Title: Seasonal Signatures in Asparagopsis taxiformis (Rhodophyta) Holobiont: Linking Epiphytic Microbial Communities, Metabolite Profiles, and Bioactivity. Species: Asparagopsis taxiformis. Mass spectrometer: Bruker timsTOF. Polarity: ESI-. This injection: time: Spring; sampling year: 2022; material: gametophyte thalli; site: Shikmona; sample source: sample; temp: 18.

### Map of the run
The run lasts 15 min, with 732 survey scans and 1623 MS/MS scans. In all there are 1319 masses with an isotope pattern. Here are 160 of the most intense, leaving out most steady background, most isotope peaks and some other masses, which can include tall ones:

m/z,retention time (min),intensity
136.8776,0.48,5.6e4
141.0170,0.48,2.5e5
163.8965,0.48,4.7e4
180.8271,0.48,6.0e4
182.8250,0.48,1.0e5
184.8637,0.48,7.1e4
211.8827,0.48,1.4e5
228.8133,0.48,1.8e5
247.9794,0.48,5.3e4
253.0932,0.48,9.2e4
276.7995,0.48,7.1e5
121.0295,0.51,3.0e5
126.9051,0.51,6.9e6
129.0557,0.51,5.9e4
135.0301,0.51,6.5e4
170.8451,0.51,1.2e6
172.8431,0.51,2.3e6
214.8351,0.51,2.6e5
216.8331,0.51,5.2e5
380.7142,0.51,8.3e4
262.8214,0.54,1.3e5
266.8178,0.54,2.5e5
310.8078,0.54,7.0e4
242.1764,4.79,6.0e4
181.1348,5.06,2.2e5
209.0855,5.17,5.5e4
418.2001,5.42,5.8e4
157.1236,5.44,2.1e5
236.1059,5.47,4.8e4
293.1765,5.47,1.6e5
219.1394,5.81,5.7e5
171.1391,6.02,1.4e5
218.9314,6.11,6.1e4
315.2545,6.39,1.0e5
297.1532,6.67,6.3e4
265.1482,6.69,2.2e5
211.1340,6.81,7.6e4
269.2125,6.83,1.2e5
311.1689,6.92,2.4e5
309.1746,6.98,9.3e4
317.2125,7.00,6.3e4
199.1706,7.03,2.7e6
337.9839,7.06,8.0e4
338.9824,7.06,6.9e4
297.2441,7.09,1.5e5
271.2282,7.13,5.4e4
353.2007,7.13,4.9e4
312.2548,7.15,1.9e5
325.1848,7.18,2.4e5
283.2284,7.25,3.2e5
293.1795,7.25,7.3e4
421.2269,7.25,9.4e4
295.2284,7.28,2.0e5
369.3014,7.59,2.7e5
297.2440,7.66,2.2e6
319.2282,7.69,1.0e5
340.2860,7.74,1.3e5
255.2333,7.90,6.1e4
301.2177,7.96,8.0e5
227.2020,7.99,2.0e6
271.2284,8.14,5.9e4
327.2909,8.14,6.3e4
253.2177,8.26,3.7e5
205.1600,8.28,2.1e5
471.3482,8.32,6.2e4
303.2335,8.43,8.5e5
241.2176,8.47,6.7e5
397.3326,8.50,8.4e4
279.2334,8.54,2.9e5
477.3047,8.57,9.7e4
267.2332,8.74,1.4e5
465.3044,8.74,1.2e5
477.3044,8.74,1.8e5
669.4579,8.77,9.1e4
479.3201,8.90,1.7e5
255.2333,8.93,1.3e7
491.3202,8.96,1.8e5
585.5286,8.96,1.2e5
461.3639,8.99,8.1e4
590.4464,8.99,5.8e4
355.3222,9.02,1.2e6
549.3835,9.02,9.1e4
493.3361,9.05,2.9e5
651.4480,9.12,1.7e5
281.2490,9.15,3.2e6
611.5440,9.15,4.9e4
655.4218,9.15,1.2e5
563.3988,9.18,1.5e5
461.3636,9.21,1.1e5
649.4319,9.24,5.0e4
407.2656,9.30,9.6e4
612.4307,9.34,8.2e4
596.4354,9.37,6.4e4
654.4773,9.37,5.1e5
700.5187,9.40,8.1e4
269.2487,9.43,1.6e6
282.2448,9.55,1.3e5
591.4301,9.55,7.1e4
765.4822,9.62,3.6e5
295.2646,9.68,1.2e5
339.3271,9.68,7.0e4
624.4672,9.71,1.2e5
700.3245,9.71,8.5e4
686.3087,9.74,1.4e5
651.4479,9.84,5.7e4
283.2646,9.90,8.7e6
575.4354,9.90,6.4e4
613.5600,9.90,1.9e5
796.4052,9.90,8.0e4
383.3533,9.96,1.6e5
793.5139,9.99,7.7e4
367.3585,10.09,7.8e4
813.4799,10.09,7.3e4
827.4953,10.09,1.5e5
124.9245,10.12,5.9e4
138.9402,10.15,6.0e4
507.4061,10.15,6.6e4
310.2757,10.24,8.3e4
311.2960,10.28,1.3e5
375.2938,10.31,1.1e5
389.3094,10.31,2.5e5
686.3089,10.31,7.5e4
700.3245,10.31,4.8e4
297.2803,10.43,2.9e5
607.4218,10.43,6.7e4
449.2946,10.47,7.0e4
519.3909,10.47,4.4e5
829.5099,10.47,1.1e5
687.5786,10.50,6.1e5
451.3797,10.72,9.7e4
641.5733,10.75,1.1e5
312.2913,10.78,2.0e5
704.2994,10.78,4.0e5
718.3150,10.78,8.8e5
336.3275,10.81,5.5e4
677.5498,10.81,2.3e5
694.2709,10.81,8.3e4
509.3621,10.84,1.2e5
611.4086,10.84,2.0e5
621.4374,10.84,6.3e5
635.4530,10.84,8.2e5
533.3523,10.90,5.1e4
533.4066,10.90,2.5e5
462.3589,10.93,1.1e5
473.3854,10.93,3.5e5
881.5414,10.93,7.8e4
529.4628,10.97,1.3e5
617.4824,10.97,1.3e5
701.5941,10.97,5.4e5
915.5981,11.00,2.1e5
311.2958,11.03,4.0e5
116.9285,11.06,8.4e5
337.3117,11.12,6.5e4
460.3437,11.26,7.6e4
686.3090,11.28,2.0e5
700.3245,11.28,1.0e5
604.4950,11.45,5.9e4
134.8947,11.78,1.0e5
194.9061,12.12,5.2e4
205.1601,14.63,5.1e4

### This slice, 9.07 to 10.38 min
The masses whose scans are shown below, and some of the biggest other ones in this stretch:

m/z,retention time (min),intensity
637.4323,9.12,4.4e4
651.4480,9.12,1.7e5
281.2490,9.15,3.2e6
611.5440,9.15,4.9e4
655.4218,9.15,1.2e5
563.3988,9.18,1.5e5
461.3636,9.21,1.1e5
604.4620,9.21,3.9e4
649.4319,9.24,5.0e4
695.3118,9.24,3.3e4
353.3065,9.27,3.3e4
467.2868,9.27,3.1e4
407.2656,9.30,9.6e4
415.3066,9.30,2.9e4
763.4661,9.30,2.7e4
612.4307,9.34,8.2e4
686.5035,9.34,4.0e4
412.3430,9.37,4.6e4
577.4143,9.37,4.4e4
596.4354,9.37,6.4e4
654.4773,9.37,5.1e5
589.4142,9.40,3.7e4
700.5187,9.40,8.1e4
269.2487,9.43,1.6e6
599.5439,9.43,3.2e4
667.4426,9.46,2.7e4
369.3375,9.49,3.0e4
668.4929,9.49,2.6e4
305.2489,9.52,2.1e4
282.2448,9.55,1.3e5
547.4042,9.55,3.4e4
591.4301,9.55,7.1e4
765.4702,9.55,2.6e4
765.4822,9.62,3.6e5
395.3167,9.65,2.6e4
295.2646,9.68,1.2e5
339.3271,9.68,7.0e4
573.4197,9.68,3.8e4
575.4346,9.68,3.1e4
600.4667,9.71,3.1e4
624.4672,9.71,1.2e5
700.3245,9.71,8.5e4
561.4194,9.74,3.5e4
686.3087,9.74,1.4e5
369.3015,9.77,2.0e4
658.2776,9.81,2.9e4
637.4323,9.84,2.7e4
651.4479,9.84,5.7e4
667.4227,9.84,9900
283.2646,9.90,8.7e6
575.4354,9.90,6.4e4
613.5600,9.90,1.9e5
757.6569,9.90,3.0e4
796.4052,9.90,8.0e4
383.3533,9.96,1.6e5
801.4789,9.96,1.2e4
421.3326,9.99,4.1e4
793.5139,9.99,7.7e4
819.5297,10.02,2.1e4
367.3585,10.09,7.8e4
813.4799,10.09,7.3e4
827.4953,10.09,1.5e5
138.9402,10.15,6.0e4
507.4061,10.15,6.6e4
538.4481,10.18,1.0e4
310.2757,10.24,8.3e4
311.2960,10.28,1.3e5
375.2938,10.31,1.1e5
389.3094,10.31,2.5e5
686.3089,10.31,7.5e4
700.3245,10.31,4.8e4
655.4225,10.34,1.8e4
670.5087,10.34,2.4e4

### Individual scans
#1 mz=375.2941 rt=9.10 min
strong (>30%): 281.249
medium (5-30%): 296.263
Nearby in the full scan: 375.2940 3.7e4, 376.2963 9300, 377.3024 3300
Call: Best ion formula, uncertain: C21H43O3S-. Another ion of the same compound would help confirm this. (p = 0.69).
Assigned peaks: m/z 281.249 C18H33O2-

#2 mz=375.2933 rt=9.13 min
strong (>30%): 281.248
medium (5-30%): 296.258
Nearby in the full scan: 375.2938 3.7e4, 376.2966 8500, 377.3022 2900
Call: Best ion formula, uncertain: C21H43O3S-. Another ion of the same compound would help confirm this. (p = 0.65).
Assigned peaks: m/z 281.248 C18H33O2-

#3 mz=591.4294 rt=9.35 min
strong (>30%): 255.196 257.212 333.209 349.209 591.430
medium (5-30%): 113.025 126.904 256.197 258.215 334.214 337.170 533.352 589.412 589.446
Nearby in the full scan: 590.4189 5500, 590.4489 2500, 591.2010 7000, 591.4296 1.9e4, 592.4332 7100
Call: Candidate ion formulas, none certain: C34H60N2O4P-, score 0.13. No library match.

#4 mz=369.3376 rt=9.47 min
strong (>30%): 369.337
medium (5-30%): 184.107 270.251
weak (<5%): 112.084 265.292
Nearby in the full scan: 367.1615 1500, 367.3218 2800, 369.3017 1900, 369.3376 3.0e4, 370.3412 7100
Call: Ion formula C23H45O3-; adduct and structure open.

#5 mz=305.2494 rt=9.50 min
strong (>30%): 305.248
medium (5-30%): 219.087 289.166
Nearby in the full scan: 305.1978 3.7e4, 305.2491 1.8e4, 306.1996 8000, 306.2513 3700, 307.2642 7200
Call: Best ion formula, uncertain: C20H33O2-. A better scan would help confirm this. The spectrum may be mixed.

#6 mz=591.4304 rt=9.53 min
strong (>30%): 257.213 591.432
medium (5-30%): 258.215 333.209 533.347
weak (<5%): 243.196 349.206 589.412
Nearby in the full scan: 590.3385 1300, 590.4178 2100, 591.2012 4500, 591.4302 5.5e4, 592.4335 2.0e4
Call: Candidate ion formulas, none certain: C34H60N2O4P-, score 0.23. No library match.

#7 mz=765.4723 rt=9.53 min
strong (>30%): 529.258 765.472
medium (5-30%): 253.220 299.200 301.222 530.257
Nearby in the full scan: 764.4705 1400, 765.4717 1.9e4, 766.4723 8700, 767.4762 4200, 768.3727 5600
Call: Best ion formula, uncertain: C42H70O10P-.
Assigned peaks: m/z 765.472 precursor; m/z 529.258 C26H42O9P-; m/z 299.200 C13H32O5P-

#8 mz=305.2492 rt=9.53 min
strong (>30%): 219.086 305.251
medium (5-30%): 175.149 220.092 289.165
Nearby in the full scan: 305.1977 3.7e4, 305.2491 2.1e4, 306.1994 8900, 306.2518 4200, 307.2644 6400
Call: Best ion formula, uncertain: C20H33O2-. A better scan would help confirm this. The spectrum may be mixed.

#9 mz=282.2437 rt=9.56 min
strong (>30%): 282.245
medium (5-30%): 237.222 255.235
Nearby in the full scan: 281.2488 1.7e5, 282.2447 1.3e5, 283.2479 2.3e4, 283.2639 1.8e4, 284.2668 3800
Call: Best ion formula, uncertain: C17H32NO2-. A better scan would help confirm this. (p = 0.82).
Assigned peaks: m/z 282.245 precursor; m/z 237.222 C16H29O-

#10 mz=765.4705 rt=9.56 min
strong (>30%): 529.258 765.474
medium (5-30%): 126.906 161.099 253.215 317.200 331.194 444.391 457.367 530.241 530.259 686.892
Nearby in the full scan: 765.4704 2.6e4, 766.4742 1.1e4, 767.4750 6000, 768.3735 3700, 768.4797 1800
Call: Best ion formula, uncertain: C42H70O10P-. A better scan would help confirm this.

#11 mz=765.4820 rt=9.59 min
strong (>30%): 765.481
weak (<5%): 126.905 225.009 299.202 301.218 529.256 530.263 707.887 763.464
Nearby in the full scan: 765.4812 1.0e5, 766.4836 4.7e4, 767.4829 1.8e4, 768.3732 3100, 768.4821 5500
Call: SQDG 30:0, C39H74O12S, [M-H]-; sulfoquinovosyldiacylglycerol by its class-specific fragments.
Assigned peaks: m/z 765.481 precursor; m/z 301.218 C20H29O2-; m/z 299.202 C20H27O2-

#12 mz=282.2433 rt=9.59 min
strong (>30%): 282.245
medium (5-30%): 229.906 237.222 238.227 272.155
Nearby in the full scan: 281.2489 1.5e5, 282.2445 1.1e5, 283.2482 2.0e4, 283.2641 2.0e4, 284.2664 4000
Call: Best ion formula, uncertain: C17H32NO2-. A better scan would help confirm this. (p = 0.82).
Assigned peaks: m/z 282.245 precursor; m/z 237.222 C16H29O-

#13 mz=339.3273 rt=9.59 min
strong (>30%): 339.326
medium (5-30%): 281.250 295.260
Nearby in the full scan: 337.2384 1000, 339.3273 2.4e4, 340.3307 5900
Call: C22H43O2-; most likely C22H44O2 as [M-H]-. No structure assigned. (p = 0.77).
Assigned peaks: m/z 339.326 precursor; m/z 281.250 C18H33O2-

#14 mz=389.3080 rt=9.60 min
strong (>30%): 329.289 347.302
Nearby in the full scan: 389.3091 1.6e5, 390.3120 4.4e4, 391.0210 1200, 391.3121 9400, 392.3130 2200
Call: Ion formula C25H41O3-; adduct and structure open. A better scan would help confirm this. Some main peaks are unassigned, so the spectrum may be mixed.

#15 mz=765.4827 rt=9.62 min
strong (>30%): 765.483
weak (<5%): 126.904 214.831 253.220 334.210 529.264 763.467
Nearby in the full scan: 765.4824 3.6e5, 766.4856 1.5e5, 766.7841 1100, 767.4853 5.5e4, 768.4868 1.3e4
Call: Ion formula C39H73O12S-; adduct and structure open. A better scan would help confirm this.

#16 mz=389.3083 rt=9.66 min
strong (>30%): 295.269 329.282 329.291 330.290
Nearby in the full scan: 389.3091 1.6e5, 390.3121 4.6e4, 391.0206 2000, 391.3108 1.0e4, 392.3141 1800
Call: Ion formula C25H41O3-; adduct and structure open. A better scan would help confirm this. Some main peaks are unassigned, so the spectrum may be mixed.

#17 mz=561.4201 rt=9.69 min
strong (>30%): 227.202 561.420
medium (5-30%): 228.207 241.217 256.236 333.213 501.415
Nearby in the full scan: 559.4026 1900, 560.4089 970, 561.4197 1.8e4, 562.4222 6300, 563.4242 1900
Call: Best ion formula, uncertain: C31H61O6S-. (p = 0.61).
Assigned peaks: m/z 561.420 precursor; m/z 501.415 C29H57O6-; m/z 241.217 C15H29O2-; m/z 227.202 C14H27O2-

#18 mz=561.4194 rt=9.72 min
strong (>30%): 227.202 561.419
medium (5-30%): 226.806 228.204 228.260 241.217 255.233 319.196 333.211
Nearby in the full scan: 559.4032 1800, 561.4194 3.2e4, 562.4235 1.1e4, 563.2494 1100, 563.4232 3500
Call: Best ion formula, uncertain: C31H61O6S-. (p = 0.61).
Assigned peaks: m/z 561.419 precursor; m/z 333.211 C17H33O4S-; m/z 319.196 C16H31O4S-; m/z 255.233 C16H31O2-; m/z 241.217 C15H29O2-; m/z 227.202 C14H27O2-

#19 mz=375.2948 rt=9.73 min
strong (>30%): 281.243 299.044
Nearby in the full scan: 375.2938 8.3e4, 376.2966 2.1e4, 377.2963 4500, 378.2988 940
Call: Best ion formula, uncertain: C21H43O3S-. Another ion of the same compound would help confirm this. Some main peaks are unassigned, so the spectrum may be mixed.

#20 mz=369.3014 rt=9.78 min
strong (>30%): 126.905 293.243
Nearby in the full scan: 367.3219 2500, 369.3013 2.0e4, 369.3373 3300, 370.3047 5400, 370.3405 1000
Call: Ion formula C22H41O4-; adduct and structure open. A better scan would help confirm this. Some main peaks are unassigned, so the spectrum may be mixed.

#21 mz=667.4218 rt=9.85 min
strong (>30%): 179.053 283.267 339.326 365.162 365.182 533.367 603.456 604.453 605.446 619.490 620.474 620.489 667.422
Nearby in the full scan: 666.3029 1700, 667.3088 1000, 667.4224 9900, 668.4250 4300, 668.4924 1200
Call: Best ion formula, uncertain: C40H59O8-. A better scan would help confirm this. Some main peaks are unassigned, so the spectrum may be mixed.

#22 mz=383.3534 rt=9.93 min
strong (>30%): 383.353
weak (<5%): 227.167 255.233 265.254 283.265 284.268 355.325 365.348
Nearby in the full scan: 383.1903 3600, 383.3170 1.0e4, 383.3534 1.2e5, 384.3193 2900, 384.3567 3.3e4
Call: Best ion formula, uncertain: C24H47O3-. A better scan would help confirm this. (p = 0.89).
Structure candidates for C24H48O3 [M-H]-, most likely first: 0.11 5-hydroxytetracosanoic acid, CCCCCCCCCCCCCCCCCCCC(O)CCCC(=O)O; 0.07 hydroxytetracosanoate, CCCCCCCCCCCCCCCCCCCCCCC(O)C(=O)O; 0.03 6-hydroxyhexyl octadecanoate, CCCCCCCCCCCCCCCCCC(=O)OCCCCCCO; 0.03 24-hydroxytetracosanoate, O=C(O)CCCCCCCCCCCCCCCCCCCCCCCO; 0.76 not listed
Assigned peaks: m/z 383.353 precursor; m/z 283.265 C18H35O2-; m/z 265.254 C18H33O-; m/z 255.233 C16H31O2-

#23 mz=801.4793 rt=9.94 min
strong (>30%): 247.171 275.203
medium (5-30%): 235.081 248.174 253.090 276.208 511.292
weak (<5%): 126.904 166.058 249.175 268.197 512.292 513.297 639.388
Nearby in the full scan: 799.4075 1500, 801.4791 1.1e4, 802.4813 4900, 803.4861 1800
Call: Tentatively the lipid SQDG 31:0 (C40H76O12S, [M+Na-2H]-). Another ion of the same compound would help confirm this. (p = 0.54).
Assigned peaks: m/z 275.203 C18H27O2-; m/z 253.090 C13H17O3S-; m/z 247.171 C16H23O2-

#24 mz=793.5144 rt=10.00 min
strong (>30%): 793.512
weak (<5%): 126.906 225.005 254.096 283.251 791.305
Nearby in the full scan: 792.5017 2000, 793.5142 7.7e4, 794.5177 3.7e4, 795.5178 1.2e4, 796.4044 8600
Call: Best ion formula, uncertain: C41H77O12S-. A better scan would help confirm this.

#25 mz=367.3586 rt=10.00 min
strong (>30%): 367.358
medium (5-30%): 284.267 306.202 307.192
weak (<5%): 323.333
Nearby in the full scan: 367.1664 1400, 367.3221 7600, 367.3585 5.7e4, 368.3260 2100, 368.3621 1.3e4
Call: C24H47O2-; most likely C24H48O2 as [M-H]-. No structure assigned.

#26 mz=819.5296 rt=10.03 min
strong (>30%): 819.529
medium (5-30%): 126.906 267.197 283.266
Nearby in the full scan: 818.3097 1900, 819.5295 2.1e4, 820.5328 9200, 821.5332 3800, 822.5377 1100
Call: C43H79O12S-; most likely C43H80O12S as [M-H]-. No structure assigned. A better scan would help confirm this. (p = 0.76).
Structure candidates for C43H80O12S [M-H]-, most likely first: 0.20 CCCCCCC=CCC=CCCCCCCCCOCC(COC1OC(CO)C(O)C(OS(=O)(=O)O)C1O)OC(=O)CCCCCCCCCCCCCC; 0.06 CCCC=CCC=CCCCCCCCCOCC(COC1OC(CO)C(O)C(OS(=O)(=O)O)C1O)OC(=O)CCCCCCCCCCCCCCCCC; 0.03 CCCCCC=CCC=CCCCCCCCCCCCCOCC(COC1OC(CO)C(O)C(OS(=O)(=O)O)C1O)OC(=O)CCCCCCCCCCC; 0.03 CCCCCC=CCC=CCCCCCCCCCCOCC(COC1OC(CO)C(O)C(OS(=O)(=O)O)C1O)OC(=O)CCCCCCCCCCCCC; 0.68 not listed
Assigned peaks: m/z 819.529 precursor; m/z 283.266 C18H35O2-; m/z 267.197 C16H27O3-

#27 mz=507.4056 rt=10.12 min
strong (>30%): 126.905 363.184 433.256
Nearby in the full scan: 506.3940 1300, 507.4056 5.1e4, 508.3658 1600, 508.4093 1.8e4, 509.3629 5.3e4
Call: Best ion formula, uncertain: C31H55O5-. A better scan would help confirm this. Some main peaks are unassigned, so the spectrum may be mixed.

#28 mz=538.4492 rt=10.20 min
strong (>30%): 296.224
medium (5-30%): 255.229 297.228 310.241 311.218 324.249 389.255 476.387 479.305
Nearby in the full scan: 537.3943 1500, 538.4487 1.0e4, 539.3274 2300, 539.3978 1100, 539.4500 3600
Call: Best ion formula, uncertain: C32H60NO5-. A better scan would help confirm this. (p = 0.70).
Structure candidates for C32H61NO5 [M-H]-, most likely first: 0.14 2-(8-pentadecanoyloxypentadecanoylamino)acetic acid, CCCCCCCCCCCCCCC(=O)OC(CCCCCCC)CCCCCCC(=O)NCC(=O)O; 0.86 not listed
Assigned peaks: m/z 476.387 C30H52O4-•; m/z 296.224 C17H30NO3-

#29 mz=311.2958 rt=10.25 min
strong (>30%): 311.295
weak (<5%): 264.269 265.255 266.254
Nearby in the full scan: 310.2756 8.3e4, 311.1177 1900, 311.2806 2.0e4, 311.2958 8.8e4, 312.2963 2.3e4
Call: Ion formula C20H39O2-; adduct and structure open. A better scan would help confirm this.

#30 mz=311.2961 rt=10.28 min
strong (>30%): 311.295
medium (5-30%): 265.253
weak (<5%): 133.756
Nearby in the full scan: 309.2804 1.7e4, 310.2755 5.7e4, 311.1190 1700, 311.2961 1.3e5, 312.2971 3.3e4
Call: C20H39O2-; most likely C20H40O2 as [M-H]-. No structure assigned. (p = 0.78). Likely class: Fatty Acyls. A better scan would help confirm this.
Structure candidates for C20H40O2 [M-H]-, most likely first: 0.31 phytanate, CC(C)CCCC(C)CCCC(C)CCCC(C)CC(=O)O; 0.06 Butyl palmitate, CCCCCCCCCCCCCCCC(=O)OCCCC; 0.03 Isobutyl palmitate, CCCCCCCCCCCCCCCC(=O)OCC(C)C; 0.60 not listed
Assigned peaks: m/z 311.295 precursor; m/z 265.253 C18H33O-

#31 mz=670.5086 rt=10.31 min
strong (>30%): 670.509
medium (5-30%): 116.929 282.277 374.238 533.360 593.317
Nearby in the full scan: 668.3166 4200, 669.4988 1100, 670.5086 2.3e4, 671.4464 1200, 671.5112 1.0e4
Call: Best ion formula, uncertain: C38H72NO6S-. A better scan would help confirm this.

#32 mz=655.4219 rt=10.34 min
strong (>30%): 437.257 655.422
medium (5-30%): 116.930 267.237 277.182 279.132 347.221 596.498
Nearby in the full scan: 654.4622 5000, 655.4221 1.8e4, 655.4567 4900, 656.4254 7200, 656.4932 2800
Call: Best ion formula, uncertain: C39H59O8-.

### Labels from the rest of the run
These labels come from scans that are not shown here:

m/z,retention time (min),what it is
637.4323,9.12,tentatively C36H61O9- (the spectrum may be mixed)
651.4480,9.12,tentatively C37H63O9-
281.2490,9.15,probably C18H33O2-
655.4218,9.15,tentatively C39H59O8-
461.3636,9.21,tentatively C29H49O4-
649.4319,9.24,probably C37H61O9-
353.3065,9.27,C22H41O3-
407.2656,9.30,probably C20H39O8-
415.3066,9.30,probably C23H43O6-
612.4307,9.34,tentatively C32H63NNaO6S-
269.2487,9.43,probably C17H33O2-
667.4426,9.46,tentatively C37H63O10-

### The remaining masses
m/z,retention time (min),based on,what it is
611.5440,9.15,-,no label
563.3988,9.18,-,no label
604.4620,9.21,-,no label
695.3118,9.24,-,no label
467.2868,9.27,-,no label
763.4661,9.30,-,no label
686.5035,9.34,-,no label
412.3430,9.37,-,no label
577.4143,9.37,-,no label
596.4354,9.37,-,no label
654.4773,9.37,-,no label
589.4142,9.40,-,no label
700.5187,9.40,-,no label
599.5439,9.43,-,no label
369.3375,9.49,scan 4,probably C23H45O3-
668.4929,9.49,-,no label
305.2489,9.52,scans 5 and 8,tentatively C20H33O2- (the spectrum may be mixed)
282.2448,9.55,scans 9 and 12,tentatively C17H32NO2-
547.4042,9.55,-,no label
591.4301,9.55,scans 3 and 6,no label
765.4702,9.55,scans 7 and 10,tentatively C42H70O10P-
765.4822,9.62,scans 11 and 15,"SQDG 30:0, C39H74O12S [M-H]-"
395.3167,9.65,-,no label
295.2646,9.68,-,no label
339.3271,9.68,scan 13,probably C22H44O2 [M-H]-
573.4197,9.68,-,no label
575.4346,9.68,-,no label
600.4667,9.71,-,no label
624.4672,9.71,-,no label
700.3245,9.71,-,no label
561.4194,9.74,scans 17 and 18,tentatively C31H61O6S-
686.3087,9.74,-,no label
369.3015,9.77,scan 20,probably C22H41O4- (the spectrum may be mixed)
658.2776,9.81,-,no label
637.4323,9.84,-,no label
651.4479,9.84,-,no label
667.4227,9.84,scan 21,tentatively C40H59O8- (the spectrum may be mixed)
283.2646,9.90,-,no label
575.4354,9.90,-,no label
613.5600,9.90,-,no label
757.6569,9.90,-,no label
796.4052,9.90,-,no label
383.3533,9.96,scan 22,tentatively C24H47O3-
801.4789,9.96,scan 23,"tentatively SQDG 31:0, C40H76O12S [M+Na-2H]-"
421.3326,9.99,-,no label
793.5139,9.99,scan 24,tentatively C41H77O12S-
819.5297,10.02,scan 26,probably C43H80O12S [M-H]-
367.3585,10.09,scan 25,probably C24H48O2 [M-H]-
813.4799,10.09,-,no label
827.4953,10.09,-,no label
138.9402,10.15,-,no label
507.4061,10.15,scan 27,tentatively C31H55O5- (the spectrum may be mixed)
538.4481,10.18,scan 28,tentatively C32H60NO5-
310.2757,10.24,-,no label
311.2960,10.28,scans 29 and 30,probably C20H40O2 [M-H]-
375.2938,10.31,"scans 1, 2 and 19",tentatively C21H43O3S-
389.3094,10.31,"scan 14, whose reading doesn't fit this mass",no label
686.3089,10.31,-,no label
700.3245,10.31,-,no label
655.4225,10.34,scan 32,tentatively C39H59O8-
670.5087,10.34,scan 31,tentatively C38H72NO6S-